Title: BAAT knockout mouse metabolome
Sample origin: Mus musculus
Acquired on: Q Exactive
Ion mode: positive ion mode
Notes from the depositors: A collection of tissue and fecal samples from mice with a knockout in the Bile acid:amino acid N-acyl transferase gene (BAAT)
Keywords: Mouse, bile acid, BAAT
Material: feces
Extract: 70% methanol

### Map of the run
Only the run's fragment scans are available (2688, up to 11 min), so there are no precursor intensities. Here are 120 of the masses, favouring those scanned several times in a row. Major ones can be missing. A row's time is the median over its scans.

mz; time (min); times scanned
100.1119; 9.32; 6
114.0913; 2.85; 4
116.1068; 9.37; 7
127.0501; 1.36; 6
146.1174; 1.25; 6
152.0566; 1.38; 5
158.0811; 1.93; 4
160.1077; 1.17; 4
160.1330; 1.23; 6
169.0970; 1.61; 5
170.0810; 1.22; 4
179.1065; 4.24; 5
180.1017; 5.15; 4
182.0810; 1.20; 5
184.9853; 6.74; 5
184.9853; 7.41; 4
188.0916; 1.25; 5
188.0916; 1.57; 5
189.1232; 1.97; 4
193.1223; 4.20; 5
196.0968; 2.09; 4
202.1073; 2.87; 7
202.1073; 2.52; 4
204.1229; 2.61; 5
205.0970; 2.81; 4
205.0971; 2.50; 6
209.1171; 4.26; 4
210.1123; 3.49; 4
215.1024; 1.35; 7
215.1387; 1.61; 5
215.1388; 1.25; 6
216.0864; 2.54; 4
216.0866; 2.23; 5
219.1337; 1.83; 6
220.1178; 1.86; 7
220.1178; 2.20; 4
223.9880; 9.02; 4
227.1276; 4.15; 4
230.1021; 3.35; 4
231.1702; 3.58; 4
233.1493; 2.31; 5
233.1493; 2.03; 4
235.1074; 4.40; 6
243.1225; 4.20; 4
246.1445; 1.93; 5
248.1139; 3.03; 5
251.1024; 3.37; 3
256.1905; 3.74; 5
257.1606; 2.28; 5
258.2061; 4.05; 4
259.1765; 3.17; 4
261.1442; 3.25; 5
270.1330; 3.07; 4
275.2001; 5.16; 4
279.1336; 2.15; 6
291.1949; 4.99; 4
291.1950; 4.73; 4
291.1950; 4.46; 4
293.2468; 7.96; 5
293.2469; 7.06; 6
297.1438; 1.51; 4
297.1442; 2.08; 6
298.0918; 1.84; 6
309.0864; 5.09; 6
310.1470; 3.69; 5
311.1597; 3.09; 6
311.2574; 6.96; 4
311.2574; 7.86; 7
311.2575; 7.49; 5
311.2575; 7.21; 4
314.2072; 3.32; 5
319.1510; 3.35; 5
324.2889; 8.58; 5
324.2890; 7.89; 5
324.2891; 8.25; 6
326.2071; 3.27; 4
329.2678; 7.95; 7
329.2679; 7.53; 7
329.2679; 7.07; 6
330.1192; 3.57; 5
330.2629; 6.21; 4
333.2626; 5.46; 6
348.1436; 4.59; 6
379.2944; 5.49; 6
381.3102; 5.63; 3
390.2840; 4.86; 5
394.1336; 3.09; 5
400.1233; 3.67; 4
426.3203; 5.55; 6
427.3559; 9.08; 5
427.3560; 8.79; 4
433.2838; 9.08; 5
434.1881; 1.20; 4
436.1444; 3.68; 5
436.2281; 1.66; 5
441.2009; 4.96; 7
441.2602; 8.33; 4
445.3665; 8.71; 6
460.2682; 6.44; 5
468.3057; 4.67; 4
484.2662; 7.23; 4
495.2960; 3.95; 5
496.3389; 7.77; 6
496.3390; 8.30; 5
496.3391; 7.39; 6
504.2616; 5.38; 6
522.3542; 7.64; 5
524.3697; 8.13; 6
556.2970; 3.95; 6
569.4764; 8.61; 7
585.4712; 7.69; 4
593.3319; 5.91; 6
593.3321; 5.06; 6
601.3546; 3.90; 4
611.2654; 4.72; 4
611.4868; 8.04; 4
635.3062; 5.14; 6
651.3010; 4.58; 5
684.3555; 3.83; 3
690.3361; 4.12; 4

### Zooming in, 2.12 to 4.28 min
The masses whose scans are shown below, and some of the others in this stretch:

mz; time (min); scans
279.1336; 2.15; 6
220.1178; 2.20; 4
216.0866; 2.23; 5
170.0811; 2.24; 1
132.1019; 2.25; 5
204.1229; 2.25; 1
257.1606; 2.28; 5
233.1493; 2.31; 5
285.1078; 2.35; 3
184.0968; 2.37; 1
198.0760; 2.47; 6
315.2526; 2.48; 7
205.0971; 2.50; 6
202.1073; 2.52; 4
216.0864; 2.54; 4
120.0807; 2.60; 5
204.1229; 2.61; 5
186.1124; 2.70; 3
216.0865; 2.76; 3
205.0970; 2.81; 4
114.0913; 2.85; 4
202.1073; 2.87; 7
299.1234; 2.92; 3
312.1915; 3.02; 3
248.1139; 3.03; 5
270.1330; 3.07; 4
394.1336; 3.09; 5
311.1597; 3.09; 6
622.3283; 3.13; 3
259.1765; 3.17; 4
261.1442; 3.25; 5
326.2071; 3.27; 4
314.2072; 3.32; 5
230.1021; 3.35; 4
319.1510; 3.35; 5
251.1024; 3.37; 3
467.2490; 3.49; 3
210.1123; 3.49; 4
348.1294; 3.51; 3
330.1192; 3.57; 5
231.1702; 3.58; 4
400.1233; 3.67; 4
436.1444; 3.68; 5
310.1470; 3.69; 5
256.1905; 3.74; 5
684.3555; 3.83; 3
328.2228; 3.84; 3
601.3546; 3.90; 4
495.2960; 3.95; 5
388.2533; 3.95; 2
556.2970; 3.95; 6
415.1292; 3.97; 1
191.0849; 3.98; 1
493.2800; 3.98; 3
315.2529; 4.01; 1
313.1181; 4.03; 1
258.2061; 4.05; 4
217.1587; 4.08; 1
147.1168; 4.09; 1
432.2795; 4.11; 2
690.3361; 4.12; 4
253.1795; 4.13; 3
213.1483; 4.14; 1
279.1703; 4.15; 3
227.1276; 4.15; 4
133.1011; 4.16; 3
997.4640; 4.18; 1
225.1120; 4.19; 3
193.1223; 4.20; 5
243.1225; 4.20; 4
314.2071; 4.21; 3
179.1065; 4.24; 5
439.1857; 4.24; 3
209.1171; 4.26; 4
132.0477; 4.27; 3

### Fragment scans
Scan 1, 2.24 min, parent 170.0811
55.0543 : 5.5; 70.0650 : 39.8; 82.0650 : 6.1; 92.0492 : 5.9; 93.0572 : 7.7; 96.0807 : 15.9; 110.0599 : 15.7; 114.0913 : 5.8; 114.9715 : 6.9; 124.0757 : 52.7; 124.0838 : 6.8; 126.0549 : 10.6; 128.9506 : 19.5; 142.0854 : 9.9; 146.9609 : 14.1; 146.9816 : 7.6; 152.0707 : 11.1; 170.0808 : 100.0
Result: Composition C8H12NO3+; not identified further. Possibly formed in the source.
Assigned peaks: 55.0543: C4H7+ (C4H5NO3 lost); 70.0650: C4H8N+ (C4H4O3 lost); 82.0650: C5H8N+ (C3H4O3 lost); 92.0492: C6H6N+ (C2H6O3 lost); 93.0572: C6H7N+•; 96.0807: C6H10N+ (C2H2O3 lost); 110.0599: C6H8NO+ (C2H4O2 lost); 114.0913: C6H12NO+ (C2O2 lost); 124.0757: C7H10NO+ (CH2O2 lost); 126.0549: C6H8NO2+ (C2H4O lost); 142.0854: C7H12NO2+ (CO lost); 152.0707: C8H10NO2+ (H2O lost); 170.0808: C8H12NO3+ precursor

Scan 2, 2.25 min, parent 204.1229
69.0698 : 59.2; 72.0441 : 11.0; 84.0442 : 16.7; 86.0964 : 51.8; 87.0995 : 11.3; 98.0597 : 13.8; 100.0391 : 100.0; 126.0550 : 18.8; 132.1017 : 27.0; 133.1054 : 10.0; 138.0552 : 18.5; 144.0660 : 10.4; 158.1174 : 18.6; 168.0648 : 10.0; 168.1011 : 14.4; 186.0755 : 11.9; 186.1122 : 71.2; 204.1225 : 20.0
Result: Composition C9H18NO4+; not identified further.
Assigned peaks: 69.0698: C5H9+ (C4H9NO4 lost); 72.0441: C3H6NO+ (C6H12O3 lost); 84.0442: C4H6NO+ (C5H12O3 lost); 86.0964: C5H12N+ (C4H6O4 lost); 98.0597: C5H8NO+ (C4H10O3 lost); 100.0391: C4H6NO2+ (C5H12O2 lost); 126.0550: C6H8NO2+; 132.1017: C6H14NO2+ (C3H4O2 lost); 138.0552: C7H8NO2+; 144.0660: C6H10NO3+ (C3H8O lost); 158.1174: C8H16NO2+ (CH2O2 lost); 168.1011: C9H14NO2+ (2 H2O lost); 186.1122: C9H16NO3+ (H2O lost); 204.1225: C9H18NO4+ precursor

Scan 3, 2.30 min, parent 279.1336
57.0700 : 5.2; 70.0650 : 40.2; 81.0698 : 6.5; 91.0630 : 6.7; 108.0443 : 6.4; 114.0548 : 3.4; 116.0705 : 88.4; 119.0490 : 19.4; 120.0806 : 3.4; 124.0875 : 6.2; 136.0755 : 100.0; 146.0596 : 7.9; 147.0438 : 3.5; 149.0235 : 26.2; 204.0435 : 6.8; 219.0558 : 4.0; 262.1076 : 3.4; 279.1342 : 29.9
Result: [M+H]+ of C14H18N2O4. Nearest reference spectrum tyrosyl-proline, NC(Cc1ccc(O)cc1)C(=O)N1CCCC1C(=O)O; the fit is partial, so an isomer is as likely.
Assigned peaks: 70.0650: C4H8N+; 114.0548: C5H8NO2+ (C9H11NO2 lost); 116.0705: C5H10NO2+ (C9H9NO2 lost); 119.0490: C8H7O+ (C6H12N2O3 lost); 136.0755: C8H10NO+ (C6H9NO3 lost); 147.0438: C9H7O2+ (C5H12N2O2 lost); 262.1076: C14H16NO4+ (NH3 lost); 279.1342: C14H19N2O4+ precursor

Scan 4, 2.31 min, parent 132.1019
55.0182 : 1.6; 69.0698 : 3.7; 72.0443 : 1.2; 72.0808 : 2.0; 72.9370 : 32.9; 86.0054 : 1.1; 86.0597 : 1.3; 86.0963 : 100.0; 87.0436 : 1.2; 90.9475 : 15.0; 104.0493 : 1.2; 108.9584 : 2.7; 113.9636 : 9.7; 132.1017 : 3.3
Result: C6H14NO2+; most likely C6H13NO2 as [M+H]+. No structure assigned.
Assigned peaks: 86.0963: C5H12N+ (CH2O2 lost); 132.1017: C6H14NO2+ precursor
Possible structures for C6H13NO2 [M+H]+ (probability): 0.30 Isoleucine, CCC(C)C(N)C(=O)O; 0.06 Leucine, CC(C)CC(N)C(=O)O; 0.64 something else

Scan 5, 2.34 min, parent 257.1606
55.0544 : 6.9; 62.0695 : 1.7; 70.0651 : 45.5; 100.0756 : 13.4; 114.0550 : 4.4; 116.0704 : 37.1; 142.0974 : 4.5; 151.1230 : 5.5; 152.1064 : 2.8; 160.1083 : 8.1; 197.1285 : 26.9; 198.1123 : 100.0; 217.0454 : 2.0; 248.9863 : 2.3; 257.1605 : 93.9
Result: C11H21N4O3+; most likely C11H20N4O3 as [M+H]+. No structure assigned. Likely class: Carboxylic acids and derivatives.
Assigned peaks: 55.0544: C4H7+; 70.0651: C4H8N+ (C7H13N3O3 lost); 100.0756: C5H10NO+ (C6H11N3O2 lost); 114.0550: C5H8NO2+ (C6H13N3O lost); 116.0704: C5H10NO2+ (C6H11N3O lost); 142.0974: C6H12N3O+ (C5H9NO2 lost); 151.1230: C9H15N2+ (C2H6N2O3 lost); 160.1083: C6H14N3O2+ (C5H7NO lost); 197.1285: C10H17N2O2+ (CH4N2O lost); 198.1123: C10H16NO3+ (CH5N3 lost); 257.1605: C11H21N4O3+ precursor
Possible structures for C11H20N4O3 [M+H]+ (probability): 0.20 N=C(N)NCCCCC(=O)N1CCCC1C(=O)O (in silico); 0.80 something else

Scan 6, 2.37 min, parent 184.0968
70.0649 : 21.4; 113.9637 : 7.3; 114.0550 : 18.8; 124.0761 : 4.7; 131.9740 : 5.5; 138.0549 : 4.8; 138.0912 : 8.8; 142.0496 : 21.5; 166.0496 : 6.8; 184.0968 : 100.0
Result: Composition C9H14NO3+; not identified further. Possibly formed in the source.
Assigned peaks: 70.0649: C4H8N+ (C5H6O3 lost); 114.0550: C5H8NO2+ (C4H6O lost); 124.0761: C7H10NO+ (C2H4O2 lost); 138.0549: C7H8NO2+ (C2H6O lost); 138.0912: C8H12NO+ (CH2O2 lost); 142.0496: C6H8NO3+ (C3H6 lost); 184.0968: C9H14NO3+ precursor

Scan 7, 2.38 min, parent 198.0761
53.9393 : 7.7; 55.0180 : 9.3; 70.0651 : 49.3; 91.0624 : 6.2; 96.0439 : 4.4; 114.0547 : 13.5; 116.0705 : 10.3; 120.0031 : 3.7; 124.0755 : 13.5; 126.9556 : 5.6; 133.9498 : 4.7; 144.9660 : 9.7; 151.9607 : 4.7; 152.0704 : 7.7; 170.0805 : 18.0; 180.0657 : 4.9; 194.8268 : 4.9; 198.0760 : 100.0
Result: Composition C9H12NO4+; not identified further.
Assigned peaks: 55.0180: C3H3O+ (C6H9NO3 lost); 70.0651: C4H8N+ (C5H4O4 lost); 96.0439: C5H6NO+ (C4H6O3 lost); 114.0547: C5H8NO2+ (C4H4O2 lost); 116.0705: C5H10NO2+ (C4H2O2 lost); 124.0755: C7H10NO+ (C2H2O3 lost); 152.0704: C8H10NO2+ (CH2O2 lost); 170.0805: C8H12NO3+ (CO lost); 180.0657: C9H10NO3+ (H2O lost); 198.0760: C9H12NO4+ precursor

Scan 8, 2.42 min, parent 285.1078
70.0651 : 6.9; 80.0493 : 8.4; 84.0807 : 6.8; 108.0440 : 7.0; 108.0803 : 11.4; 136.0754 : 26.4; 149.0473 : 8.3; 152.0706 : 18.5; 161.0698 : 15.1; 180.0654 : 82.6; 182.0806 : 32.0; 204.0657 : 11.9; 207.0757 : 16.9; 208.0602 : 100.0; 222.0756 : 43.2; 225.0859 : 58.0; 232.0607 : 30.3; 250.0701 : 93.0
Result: Composition C12H17N2O6+; not identified further.
Assigned peaks: 70.0651: C4H8N+; 80.0493: C5H6N+; 84.0807: C5H10N+; 108.0440: C6H6NO+ (C6H11NO5 lost); 108.0803: C7H10N+ (C5H7NO6 lost); 136.0754: C8H10NO+ (C4H7NO5 lost); 152.0706: C8H10NO2+ (C4H7NO4 lost); 161.0698: C9H9N2O+ (C3H8O5 lost); 180.0654: C9H10NO3+ (C3H7NO3 lost); 182.0806: C9H12NO3+ (C3H5NO3 lost); 204.0657: C11H10NO3+; 207.0757: C10H11N2O3+ (C2H6O3 lost); 208.0602: C10H10NO4+ (C2H7NO2 lost); 222.0756: C11H12NO4+ (CH5NO2 lost); 225.0859: C10H13N2O4+ (C2H4O2 lost); 232.0607: C12H10NO4+ (2 H2O + NH3 lost); 250.0701: C12H12NO5+ (H2O + NH3 lost)

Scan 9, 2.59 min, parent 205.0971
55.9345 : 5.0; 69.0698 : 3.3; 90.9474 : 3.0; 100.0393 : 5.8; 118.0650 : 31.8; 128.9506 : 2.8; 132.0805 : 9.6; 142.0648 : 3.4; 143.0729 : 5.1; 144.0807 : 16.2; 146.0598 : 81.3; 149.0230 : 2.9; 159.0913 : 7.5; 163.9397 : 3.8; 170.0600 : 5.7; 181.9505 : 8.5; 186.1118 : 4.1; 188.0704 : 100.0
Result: Neutral formula C11H12N2O2 ([M+H]+); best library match Tryptophan, SMILES NC(Cc1c[nH]c2ccccc12)C(=O)O. Could also be O=C(O)CNCc1c[nH]c2ccccc12.
Assigned peaks: 118.0650: C8H8N+ (C3H5NO2 lost); 132.0805: C9H10N+ (C2H3NO2 lost); 142.0648: C10H8N+ (CH5NO2 lost); 144.0807: C10H10N+ (CH3NO2 lost); 146.0598: C9H8NO+ (C2H5NO lost); 159.0913: C10H11N2+ (CH2O2 lost); 170.0600: C11H8NO+ (H2O + NH3 lost); 188.0704: C11H10NO2+ (NH3 lost)

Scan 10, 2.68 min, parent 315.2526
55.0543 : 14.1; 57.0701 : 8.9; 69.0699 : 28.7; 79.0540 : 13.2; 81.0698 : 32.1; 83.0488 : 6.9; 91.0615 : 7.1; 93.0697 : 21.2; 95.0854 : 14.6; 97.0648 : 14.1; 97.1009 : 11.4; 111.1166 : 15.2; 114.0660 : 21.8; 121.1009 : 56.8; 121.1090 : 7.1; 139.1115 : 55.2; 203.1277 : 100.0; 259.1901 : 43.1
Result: Level 2: Dibutyl sebacate | C18H34O4 | [M+H]+ | CCCCOC(=O)CCCCCCCCC(=O)OCCCC.
Assigned peaks: 55.0543: C4H7+; 57.0701: C4H9+; 69.0699: C5H9+; 79.0540: C6H7+; 81.0698: C6H9+; 83.0488: C5H7O+; 93.0697: C7H9+; 95.0854: C7H11+; 97.0648: C6H9O+; 97.1009: C7H13+; 111.1166: C8H15+; 121.1009: C9H13+; 139.1115: C9H15O+ (C9H20O3 lost); 203.1277: C10H19O4+ (C8H16 lost); 259.1901: C14H27O4+ (C4H8 lost)

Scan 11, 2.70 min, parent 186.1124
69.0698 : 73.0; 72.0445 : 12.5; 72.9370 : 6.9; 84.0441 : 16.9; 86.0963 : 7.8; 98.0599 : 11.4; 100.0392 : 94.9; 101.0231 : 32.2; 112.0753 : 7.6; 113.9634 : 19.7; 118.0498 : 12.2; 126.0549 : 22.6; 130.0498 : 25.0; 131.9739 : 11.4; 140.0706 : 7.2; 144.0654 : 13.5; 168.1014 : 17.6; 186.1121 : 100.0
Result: Composition C9H16NO3+; not identified further.
Assigned peaks: 69.0698: C5H9+ (C4H7NO3 lost); 72.0445: C3H6NO+ (C6H10O2 lost); 84.0441: C4H6NO+ (C5H10O2 lost); 86.0963: C5H12N+ (C4H4O3 lost); 98.0599: C5H8NO+ (C4H8O2 lost); 100.0392: C4H6NO2+ (C5H10O lost); 101.0231: C4H5O3+ (C5H11N lost); 112.0753: C6H10NO+ (C3H6O2 lost); 118.0498: C4H8NO3+ (C5H8 lost); 126.0549: C6H8NO2+ (C3H8O lost); 130.0498: C5H8NO3+ (C4H8 lost); 140.0706: C7H10NO2+ (C2H6O lost); 144.0654: C6H10NO3+ (C3H6 lost); 168.1014: C9H14NO2+ (H2O lost); 186.1121: C9H16NO3+ precursor

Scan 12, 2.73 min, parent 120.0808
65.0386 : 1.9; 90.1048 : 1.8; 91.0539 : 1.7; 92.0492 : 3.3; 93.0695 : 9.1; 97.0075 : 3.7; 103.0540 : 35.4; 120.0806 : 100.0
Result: Composition C8H10N+; not identified further.
Assigned peaks: 65.0386: C5H5+ (C3H5N lost); 91.0539: C7H7+ (CH3N lost); 92.0492: C6H6N+ (C2H4 lost); 93.0695: C7H9+ (HCN lost); 103.0540: C8H7+ (NH3 lost); 120.0806: C8H10N+ precursor

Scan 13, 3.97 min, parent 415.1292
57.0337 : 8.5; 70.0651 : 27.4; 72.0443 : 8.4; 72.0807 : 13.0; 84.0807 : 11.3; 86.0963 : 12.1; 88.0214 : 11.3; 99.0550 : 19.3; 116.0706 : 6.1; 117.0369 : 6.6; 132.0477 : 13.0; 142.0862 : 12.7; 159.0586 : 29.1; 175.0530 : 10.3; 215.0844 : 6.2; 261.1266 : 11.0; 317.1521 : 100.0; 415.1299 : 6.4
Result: Likely CCC(=O)SCCNC(=O)CCNC(=O)C(O)C(C)(C)COP(=O)(O)O (C14H27N2O8PS, [M+H]+).
Assigned peaks: 57.0337: C3H5O+; 70.0651: C4H8N+; 72.0443: C3H6NO+; 72.0807: C4H10N+; 84.0807: C5H10N+; 86.0963: C5H12N+; 88.0214: C3H6NS+; 99.0550: C4H7N2O+; 116.0706: C5H10NO2+; 117.0369: C5H9OS+; 132.0477: C5H10NOS+; 142.0862: C7H12NO2+; 159.0586: C6H11N2OS+; 215.0844: C9H15N2O2S+; 261.1266: C11H21N2O3S+ (C3H7O5P lost); 317.1521: C14H25N2O4S+ (H3PO4 lost); 415.1299: C14H28N2O8PS+ precursor
Possible structures for C14H27N2O8PS [M+H]+ (probability): 0.76 CCC(=O)SCCNC(=O)CCNC(=O)C(O)C(C)(C)COP(=O)(O)O; 0.24 something else

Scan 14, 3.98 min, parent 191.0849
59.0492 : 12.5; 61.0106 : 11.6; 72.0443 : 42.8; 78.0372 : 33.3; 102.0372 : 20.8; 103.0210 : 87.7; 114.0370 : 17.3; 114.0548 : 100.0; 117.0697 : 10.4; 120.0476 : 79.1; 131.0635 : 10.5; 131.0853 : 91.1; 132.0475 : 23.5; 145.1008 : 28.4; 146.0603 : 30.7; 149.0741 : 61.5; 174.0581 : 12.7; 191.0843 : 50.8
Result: Ion formula probably C7H15N2O2S+.
Assigned peaks: 59.0492: C3H7O+ (C4H8N2OS lost); 61.0106: C2H5S+ (C5H10N2O2 lost); 72.0443: C3H6NO+ (C4H9NOS lost); 78.0372: C2H8NS+ (C5H7NO2 lost); 102.0372: C4H8NS+ (C3H7NO2 lost); 103.0210: C4H7OS+ (C3H8N2O lost); 114.0370: C5H8NS+ (C2H7NO2 lost); 114.0548: C5H8NO2+ (C2H7NS lost); 120.0476: C4H10NOS+ (C3H5NO lost); 131.0635: C5H11N2S+ (C2H4O2 lost); 132.0475: C5H10NOS+ (C2H5NO lost); 149.0741: C5H13N2OS+ (C2H2O lost); 174.0581: C7H12NO2S+ (NH3 lost); 191.0843: C7H15N2O2S+ precursor
Possible structures for C7H14N2O2S [M+H]+ (probability): 0.10 S-[2-(3-aminopropanoylamino)ethyl] ethanethioate, CC(=O)SCCNC(=O)CCN; 0.04 CC(=O)NCCC(=O)SCCN (in silico); 0.86 something else

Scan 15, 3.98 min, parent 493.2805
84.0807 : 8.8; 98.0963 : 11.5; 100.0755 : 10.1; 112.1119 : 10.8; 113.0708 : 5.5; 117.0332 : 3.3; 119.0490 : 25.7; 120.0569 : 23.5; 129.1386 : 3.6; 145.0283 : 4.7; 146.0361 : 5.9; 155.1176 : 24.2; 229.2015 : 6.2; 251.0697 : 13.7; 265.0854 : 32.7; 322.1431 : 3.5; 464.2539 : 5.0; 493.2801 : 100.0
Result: C28H37N4O4+; most likely C28H36N4O4 as [M+H]+. No structure assigned.
Assigned peaks: 84.0807: C5H10N+; 98.0963: C6H12N+; 100.0755: C5H10NO+; 112.1119: C7H14N+; 113.0708: C5H9N2O+; 117.0332: C8H5O+; 119.0490: C8H7O+; 120.0569: C8H8O+•; 129.1386: C7H17N2+; 145.0283: C9H5O2+; 146.0361: C9H6O2+•; 155.1176: C8H15N2O+; 229.2015: C11H25N4O+; 251.0697: C16H11O3+; 265.0854: C17H13O3+; 322.1431: C20H20NO3+ (C8H17N3O lost); 464.2539: C27H34N3O4+ (CH3N lost); 493.2801: C28H37N4O4+ precursor
Possible structures for C28H36N4O4 [M+H]+ (probability): 0.24 O=C1C2c3cc(ccc3OC2c2ccc(O)cc2)C2CC(O)=NCCCN1CCCCNCCCN2; 0.20 O=C1CC2NCCCNCCCCN(CCCN1)C(=O)C=Cc1ccc(O)c(c1)Oc1ccc2cc1; 0.06 O=C1CC2NCCCNCCCCN(CCCN1)C(=O)C1c3c(cccc32)OC1c1ccc(O)cc1; 0.03 O=C1CC2NCCCCNCCCN(CCCN1)C(=O)C1c3cc2ccc3OC1c1ccc(O)cc1; 0.47 something else

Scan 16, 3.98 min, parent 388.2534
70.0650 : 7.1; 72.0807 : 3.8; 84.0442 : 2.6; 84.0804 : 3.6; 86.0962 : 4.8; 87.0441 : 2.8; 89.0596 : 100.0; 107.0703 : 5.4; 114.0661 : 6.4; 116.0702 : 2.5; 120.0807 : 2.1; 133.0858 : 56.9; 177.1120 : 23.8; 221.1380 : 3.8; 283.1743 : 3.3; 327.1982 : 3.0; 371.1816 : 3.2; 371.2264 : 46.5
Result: Likely Octaethylene glycol, OCCOCCOCCOCCOCCOCCOCCOCCO (C16H34O9, [M+NH4]+).
Assigned peaks: 89.0596: C4H9O2+; 107.0703: C4H11O3+; 133.0858: C6H13O3+; 177.1120: C8H17O4+; 371.2264: C16H35O9+ (NH3 lost)
Possible structures for C16H34O9 [M+NH4]+ (probability): 0.90 Octaethylene glycol, OCCOCCOCCOCCOCCOCCOCCOCCO; 0.10 something else

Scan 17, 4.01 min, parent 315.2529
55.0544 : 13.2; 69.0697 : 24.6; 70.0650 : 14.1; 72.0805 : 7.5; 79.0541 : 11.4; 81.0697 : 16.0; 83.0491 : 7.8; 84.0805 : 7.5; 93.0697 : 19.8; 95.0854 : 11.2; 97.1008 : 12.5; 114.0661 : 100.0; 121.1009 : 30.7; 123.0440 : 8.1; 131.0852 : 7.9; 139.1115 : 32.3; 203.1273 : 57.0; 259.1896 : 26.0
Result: Precursor loses C4H8 to 259.1896. By mass alone: 139.1115 C9H15O+, 114.0661 C4H8N3O+, 97.1008 C7H13+, 95.0854 C7H11+, 93.0697 C7H9+, 84.0805 C5H10N+, 83.0491 C5H7O+, 81.0697 C6H9+, 79.0541 C6H7+, 72.0805 C4H10N+, 70.0650 C4H8N+, 69.0697 C5H9+, 55.0544 C4H7+.

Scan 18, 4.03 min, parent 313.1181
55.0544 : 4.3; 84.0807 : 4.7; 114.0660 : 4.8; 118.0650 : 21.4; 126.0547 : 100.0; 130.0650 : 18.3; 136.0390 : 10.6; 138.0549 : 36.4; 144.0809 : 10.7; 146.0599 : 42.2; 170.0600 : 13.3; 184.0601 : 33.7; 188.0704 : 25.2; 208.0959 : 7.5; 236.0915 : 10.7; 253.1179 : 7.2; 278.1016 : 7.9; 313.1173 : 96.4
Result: Tentatively Calipyridone C, Cc1cc(O)cc(=O)n1C(Cc1c[nH]c2ccccc12)C(=O)O (C17H16N2O4, [M+H]+).
Assigned peaks: 55.0544: C4H7+; 84.0807: C5H10N+; 118.0650: C8H8N+ (C9H9NO4 lost); 126.0547: C6H8NO2+ (C11H9NO2 lost); 130.0650: C9H8N+ (C8H9NO4 lost); 136.0390: C7H6NO2+ (C10H11NO2 lost); 138.0549: C7H8NO2+ (C10H9NO2 lost); 144.0809: C10H10N+ (C7H7NO4 lost); 146.0599: C9H8NO+ (C8H9NO3 lost); 170.0600: C11H8NO+ (C6H9NO3 lost); 184.0601: C8H10NO4+ (C9H7N lost); 188.0704: C11H10NO2+ (C6H7NO2 lost); 208.0959: C11H14NO3+ (C6H3NO lost); 236.0915: C12H14NO4+ (C5H3N lost); 313.1173: C17H17N2O4+ precursor
Possible structures for C17H16N2O4 [M+H]+ (probability): 0.52 Calipyridone C, Cc1cc(O)cc(=O)n1C(Cc1c[nH]c2ccccc12)C(=O)O; 0.48 something else

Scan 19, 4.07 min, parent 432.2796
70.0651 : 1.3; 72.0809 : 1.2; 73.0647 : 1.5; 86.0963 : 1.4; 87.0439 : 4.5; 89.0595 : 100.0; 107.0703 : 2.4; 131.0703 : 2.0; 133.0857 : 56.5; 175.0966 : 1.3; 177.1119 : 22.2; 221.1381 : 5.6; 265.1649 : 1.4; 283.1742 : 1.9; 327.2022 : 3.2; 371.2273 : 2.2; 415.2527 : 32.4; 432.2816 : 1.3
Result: Likely Nonaethylene glycol, OCCOCCOCCOCCOCCOCCOCCOCCOCCO (C18H38O10, [M+NH4]+). Likely class: Organooxygen compounds.
Assigned peaks: 87.0439: C4H7O2+; 89.0595: C4H9O2+; 133.0857: C6H13O3+; 177.1119: C8H17O4+; 221.1381: C10H21O5+; 415.2527: C18H39O10+ (NH3 lost); 432.2816: C18H42NO10+ precursor
Possible structures for C18H38O10 [M+NH4]+ (probability): 0.88 Nonaethylene glycol, OCCOCCOCCOCCOCCOCCOCCOCCOCCO; 0.12 something else

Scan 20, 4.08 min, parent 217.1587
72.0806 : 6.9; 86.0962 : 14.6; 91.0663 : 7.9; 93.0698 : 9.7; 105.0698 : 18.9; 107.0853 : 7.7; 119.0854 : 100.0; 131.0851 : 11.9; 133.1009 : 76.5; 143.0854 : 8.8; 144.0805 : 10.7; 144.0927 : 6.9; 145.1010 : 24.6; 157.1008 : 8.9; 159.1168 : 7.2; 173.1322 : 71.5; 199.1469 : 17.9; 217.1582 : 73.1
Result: By mass alone: 173.1322 C13H17+, 159.1168 C12H15+, 157.1008 C12H13+, 145.1010 C11H13+, 144.0805 C10H10N+, 143.0854 C11H11+, 133.1009 C10H13+, 131.0851 C10H11+, 119.0854 C9H11+, 107.0853 C8H11+, 105.0698 C8H9+, 93.0698 C7H9+.

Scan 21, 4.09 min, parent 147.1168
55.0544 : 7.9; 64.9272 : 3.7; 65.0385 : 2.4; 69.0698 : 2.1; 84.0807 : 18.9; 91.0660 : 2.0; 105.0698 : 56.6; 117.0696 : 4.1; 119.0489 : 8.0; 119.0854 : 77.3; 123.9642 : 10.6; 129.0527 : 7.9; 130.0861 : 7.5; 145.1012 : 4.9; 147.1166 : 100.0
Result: Precursor loses C2H4 to 119.0854, C3H6 to 105.0698. By mass alone: 145.1012 C11H13+, 119.0854 C9H11+, 117.0696 C9H9+, 105.0698 C8H9+, 55.0544 C4H7+.

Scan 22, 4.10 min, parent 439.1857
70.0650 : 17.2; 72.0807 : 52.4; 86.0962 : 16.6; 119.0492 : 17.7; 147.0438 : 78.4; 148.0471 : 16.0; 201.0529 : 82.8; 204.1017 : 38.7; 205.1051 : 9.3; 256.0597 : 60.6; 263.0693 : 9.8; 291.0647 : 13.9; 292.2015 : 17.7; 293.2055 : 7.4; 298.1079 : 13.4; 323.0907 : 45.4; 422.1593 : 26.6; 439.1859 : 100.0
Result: C24H27N2O6+; most likely C24H26N2O6 as [M+H]+. No structure assigned. A better scan would help confirm this.
Assigned peaks: 70.0650: C4H8N+; 72.0807: C4H10N+; 86.0962: C5H12N+; 119.0492: C8H7O+; 147.0438: C9H7O2+; 204.1017: C12H14NO2+; 256.0597: C14H10NO4+ (C10H17NO2 lost); 263.0693: C17H11O3+ (C7H16N2O3 lost); 291.0647: C18H11O4+ (C6H16N2O2 lost); 298.1079: C17H16NO4+ (C7H11NO2 lost); 323.0907: C19H15O5+ (C5H12N2O lost); 422.1593: C24H24NO6+ (NH3 lost); 439.1859: C24H27N2O6+ precursor

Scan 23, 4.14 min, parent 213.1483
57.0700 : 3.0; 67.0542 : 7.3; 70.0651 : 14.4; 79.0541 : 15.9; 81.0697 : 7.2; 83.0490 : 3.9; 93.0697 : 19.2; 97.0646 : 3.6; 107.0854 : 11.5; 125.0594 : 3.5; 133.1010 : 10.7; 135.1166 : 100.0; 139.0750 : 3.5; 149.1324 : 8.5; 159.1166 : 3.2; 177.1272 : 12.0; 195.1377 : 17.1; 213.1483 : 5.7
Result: Precursor loses H2O to 195.1377, 2 H2O to 177.1272. By mass alone: 149.1324 C11H17+, 135.1166 C10H15+, 107.0854 C8H11+, 93.0697 C7H9+, 81.0697 C6H9+, 79.0541 C6H7+, 67.0542 C5H7+.

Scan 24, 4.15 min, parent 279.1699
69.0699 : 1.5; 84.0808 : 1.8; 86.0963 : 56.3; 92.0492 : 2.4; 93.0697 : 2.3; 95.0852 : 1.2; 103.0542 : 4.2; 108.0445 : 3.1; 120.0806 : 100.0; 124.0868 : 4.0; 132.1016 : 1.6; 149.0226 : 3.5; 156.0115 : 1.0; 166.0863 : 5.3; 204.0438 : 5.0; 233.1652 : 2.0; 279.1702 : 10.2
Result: C15H23N2O3+; most likely C15H22N2O3 as [M+H]+. No structure assigned.
Assigned peaks: 86.0963: C5H12N+ (C10H11NO3 lost); 103.0542: C8H7+ (C7H16N2O3 lost); 120.0806: C8H10N+ (C7H13NO3 lost); 166.0863: C9H12NO2+ (C6H11NO lost); 279.1702: C15H23N2O3+ precursor
Possible structures for C15H22N2O3 [M+H]+ (probability): 0.12 H-Leu-Phe-OH, CC(C)CC(N)C(=O)NC(Cc1ccccc1)C(=O)O; 0.06 H-Phe-Leu-OH, CC(C)CC(NC(=O)C(N)Cc1ccccc1)C(=O)O; 0.05 H-Ile-Phe, CCC(C)C(N)C(=O)NC(Cc1ccccc1)C(=O)O; 0.03 Phenylalanylisoleucine, CCC(C)C(NC(=O)C(N)Cc1ccccc1)C(=O)O; 0.74 something else

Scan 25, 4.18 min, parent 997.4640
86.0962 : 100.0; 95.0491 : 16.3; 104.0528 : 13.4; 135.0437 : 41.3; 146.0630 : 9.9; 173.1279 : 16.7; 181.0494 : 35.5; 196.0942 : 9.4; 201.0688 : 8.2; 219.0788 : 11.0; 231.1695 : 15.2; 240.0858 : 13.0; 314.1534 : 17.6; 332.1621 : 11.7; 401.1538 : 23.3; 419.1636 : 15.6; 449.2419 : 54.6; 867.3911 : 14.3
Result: Ion formula probably C46H70KN8O14+. This ion alone may not settle the call.
Assigned peaks: 86.0962: C5H12N+; 95.0491: C6H7O+; 135.0437: C8H7O2+; 173.1279: C8H17N2O2+; 181.0494: C9H9O4+; 201.0688: C16H9+; 231.1695: C11H23N2O3+; 314.1534: C22H20NO+

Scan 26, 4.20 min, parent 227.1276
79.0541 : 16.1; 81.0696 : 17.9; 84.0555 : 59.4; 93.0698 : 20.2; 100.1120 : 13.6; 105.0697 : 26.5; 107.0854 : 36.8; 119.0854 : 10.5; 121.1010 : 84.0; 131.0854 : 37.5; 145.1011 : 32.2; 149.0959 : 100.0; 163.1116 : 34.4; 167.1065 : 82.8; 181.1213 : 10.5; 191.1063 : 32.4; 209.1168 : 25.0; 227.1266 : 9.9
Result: C12H19O4+; most likely C12H18O4 as [M+H]+. No structure assigned.
Assigned peaks: 79.0541: C6H7+ (C6H12O4 lost); 81.0696: C6H9+ (C6H10O4 lost); 93.0698: C7H9+ (C5H10O4 lost); 105.0697: C8H9+ (C4H10O4 lost); 107.0854: C8H11+ (C4H8O4 lost); 119.0854: C9H11+ (C3H8O4 lost); 121.1010: C9H13+ (C3H6O4 lost); 131.0854: C10H11+; 145.1011: C11H13+; 149.0959: C10H13O+ (C2H6O3 lost); 163.1116: C11H15O+ (CH2O2 + H2O lost); 167.1065: C10H15O2+ (C2H4O2 lost); 181.1213: C11H17O2+ (CH2O2 lost); 191.1063: C12H15O2+ (2 H2O lost); 209.1168: C12H17O3+ (H2O lost); 227.1266: C12H19O4+ precursor

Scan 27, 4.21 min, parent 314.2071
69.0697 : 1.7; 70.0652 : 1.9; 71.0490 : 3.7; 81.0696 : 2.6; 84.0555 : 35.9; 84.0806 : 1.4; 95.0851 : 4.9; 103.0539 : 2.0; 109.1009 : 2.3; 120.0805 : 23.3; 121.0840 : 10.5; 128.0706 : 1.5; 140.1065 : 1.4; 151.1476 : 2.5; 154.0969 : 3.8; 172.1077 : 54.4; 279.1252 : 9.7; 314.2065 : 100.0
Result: C15H28N3O4+; most likely C15H27N3O4 as [M+H]+. No structure assigned.
Assigned peaks: 71.0490: C4H7O+; 81.0696: C6H9+; 84.0555: C3H6N3+; 95.0851: C7H11+; 109.1009: C8H13+; 120.0805: C8H10N+ (C7H18N2O4 lost); 151.1476: C11H19+ (C4H9N3O4 lost); 154.0969: C7H12N3O+ (C8H16O3 lost); 172.1077: C7H14N3O2+ (C8H14O2 lost); 314.2065: C15H28N3O4+ precursor
Possible structures for C15H27N3O4 [M+H]+ (probability): 0.45 CC(C)=CCCC(C(=O)O)C1CN(CC(O)CCO)C(=N)N1; 0.03 CC(C)CC1CC(C(=O)O)C2CN(CC(O)CCO)C(=N)N12 (in silico); 0.52 something else

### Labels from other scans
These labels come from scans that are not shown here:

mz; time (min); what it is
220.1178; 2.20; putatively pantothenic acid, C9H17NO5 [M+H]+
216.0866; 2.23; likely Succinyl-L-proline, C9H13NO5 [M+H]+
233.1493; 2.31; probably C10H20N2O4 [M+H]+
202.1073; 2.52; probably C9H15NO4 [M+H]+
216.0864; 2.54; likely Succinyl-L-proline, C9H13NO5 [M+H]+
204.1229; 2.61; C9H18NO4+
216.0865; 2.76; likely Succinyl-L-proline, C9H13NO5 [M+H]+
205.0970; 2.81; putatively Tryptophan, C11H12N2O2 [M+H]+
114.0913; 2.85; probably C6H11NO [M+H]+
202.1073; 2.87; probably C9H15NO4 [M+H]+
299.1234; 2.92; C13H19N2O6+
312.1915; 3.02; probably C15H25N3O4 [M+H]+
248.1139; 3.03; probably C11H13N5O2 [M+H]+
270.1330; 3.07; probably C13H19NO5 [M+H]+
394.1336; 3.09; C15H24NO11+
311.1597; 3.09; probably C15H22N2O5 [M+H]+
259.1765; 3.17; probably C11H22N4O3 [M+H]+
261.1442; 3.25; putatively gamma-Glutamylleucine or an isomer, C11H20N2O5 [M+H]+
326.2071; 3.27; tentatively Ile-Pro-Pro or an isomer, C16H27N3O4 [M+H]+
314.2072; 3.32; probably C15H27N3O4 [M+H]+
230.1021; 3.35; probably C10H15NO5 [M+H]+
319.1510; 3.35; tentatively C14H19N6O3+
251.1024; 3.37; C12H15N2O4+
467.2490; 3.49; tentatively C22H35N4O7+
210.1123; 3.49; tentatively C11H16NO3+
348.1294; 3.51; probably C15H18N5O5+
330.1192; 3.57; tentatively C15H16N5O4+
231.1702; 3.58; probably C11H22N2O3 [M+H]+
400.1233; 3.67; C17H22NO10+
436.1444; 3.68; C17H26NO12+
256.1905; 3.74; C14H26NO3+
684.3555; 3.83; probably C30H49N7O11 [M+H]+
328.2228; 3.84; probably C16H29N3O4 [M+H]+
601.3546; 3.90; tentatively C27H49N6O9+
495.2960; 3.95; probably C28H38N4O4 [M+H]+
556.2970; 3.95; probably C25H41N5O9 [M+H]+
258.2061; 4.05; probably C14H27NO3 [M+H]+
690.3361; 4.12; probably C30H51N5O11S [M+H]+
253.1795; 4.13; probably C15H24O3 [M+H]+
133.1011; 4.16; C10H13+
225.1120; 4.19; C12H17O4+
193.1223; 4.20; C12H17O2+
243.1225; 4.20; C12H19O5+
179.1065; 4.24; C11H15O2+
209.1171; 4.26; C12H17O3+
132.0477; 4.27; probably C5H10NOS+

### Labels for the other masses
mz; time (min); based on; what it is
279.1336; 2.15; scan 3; tentatively tyrosyl-proline or an isomer, C14H18N2O4 [M+H]+
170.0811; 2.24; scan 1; C8H12NO3+
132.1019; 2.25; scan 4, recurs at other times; probably C6H13NO2 [M+H]+ (perhaps background, or a peak's tail)
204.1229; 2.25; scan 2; C9H18NO4+
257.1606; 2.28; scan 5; probably C11H20N4O3 [M+H]+
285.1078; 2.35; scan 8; C12H17N2O6+
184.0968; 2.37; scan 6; C9H14NO3+
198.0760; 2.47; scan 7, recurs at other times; C9H12NO4+ (perhaps background, or a peak's tail)
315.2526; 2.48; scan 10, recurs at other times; putatively Dibutyl sebacate, C18H34O4 [M+H]+, usually a lab contaminant (perhaps background, or a peak's tail)
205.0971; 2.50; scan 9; putatively Tryptophan or an isomer, C11H12N2O2 [M+H]+
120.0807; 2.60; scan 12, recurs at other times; C8H10N+ (perhaps background, or a peak's tail)
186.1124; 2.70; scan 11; C9H16NO3+
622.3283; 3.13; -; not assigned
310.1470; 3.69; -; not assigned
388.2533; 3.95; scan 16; likely Octaethylene glycol, C16H34O9 [M+NH4]+, usually a lab contaminant
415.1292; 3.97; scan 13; likely CCC(=O)SCCNC(=O)CCNC(=O)C(O)C(C)(C)COP(=O)(O)O, C14H27N2O8PS [M+H]+
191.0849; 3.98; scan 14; tentatively C7H15N2O2S+
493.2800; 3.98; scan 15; probably C28H36N4O4 [M+H]+
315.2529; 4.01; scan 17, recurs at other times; not assigned (perhaps background, or a peak's tail)
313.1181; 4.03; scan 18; tentatively Calipyridone C, C17H16N2O4 [M+H]+
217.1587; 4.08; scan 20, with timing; probably [M+H-2H2O]+ of the molecule that gives 253.1795 (C15H24O3)
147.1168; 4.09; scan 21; not assigned
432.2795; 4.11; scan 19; likely Nonaethylene glycol, C18H38O10 [M+NH4]+, usually a lab contaminant
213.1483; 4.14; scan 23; not assigned
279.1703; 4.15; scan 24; probably C15H22N2O3 [M+H]+
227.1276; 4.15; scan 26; probably C12H18O4 [M+H]+
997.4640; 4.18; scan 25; tentatively C46H70KN8O14+
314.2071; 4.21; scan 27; probably C15H27N3O4 [M+H]+
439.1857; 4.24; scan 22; probably C24H26N2O6 [M+H]+

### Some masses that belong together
- At 4.13 min, 2 masses probably come from one molecule, C15H24O3: 253.1795 [M+H]+ and 217.1587 [M+H-2H2O]+.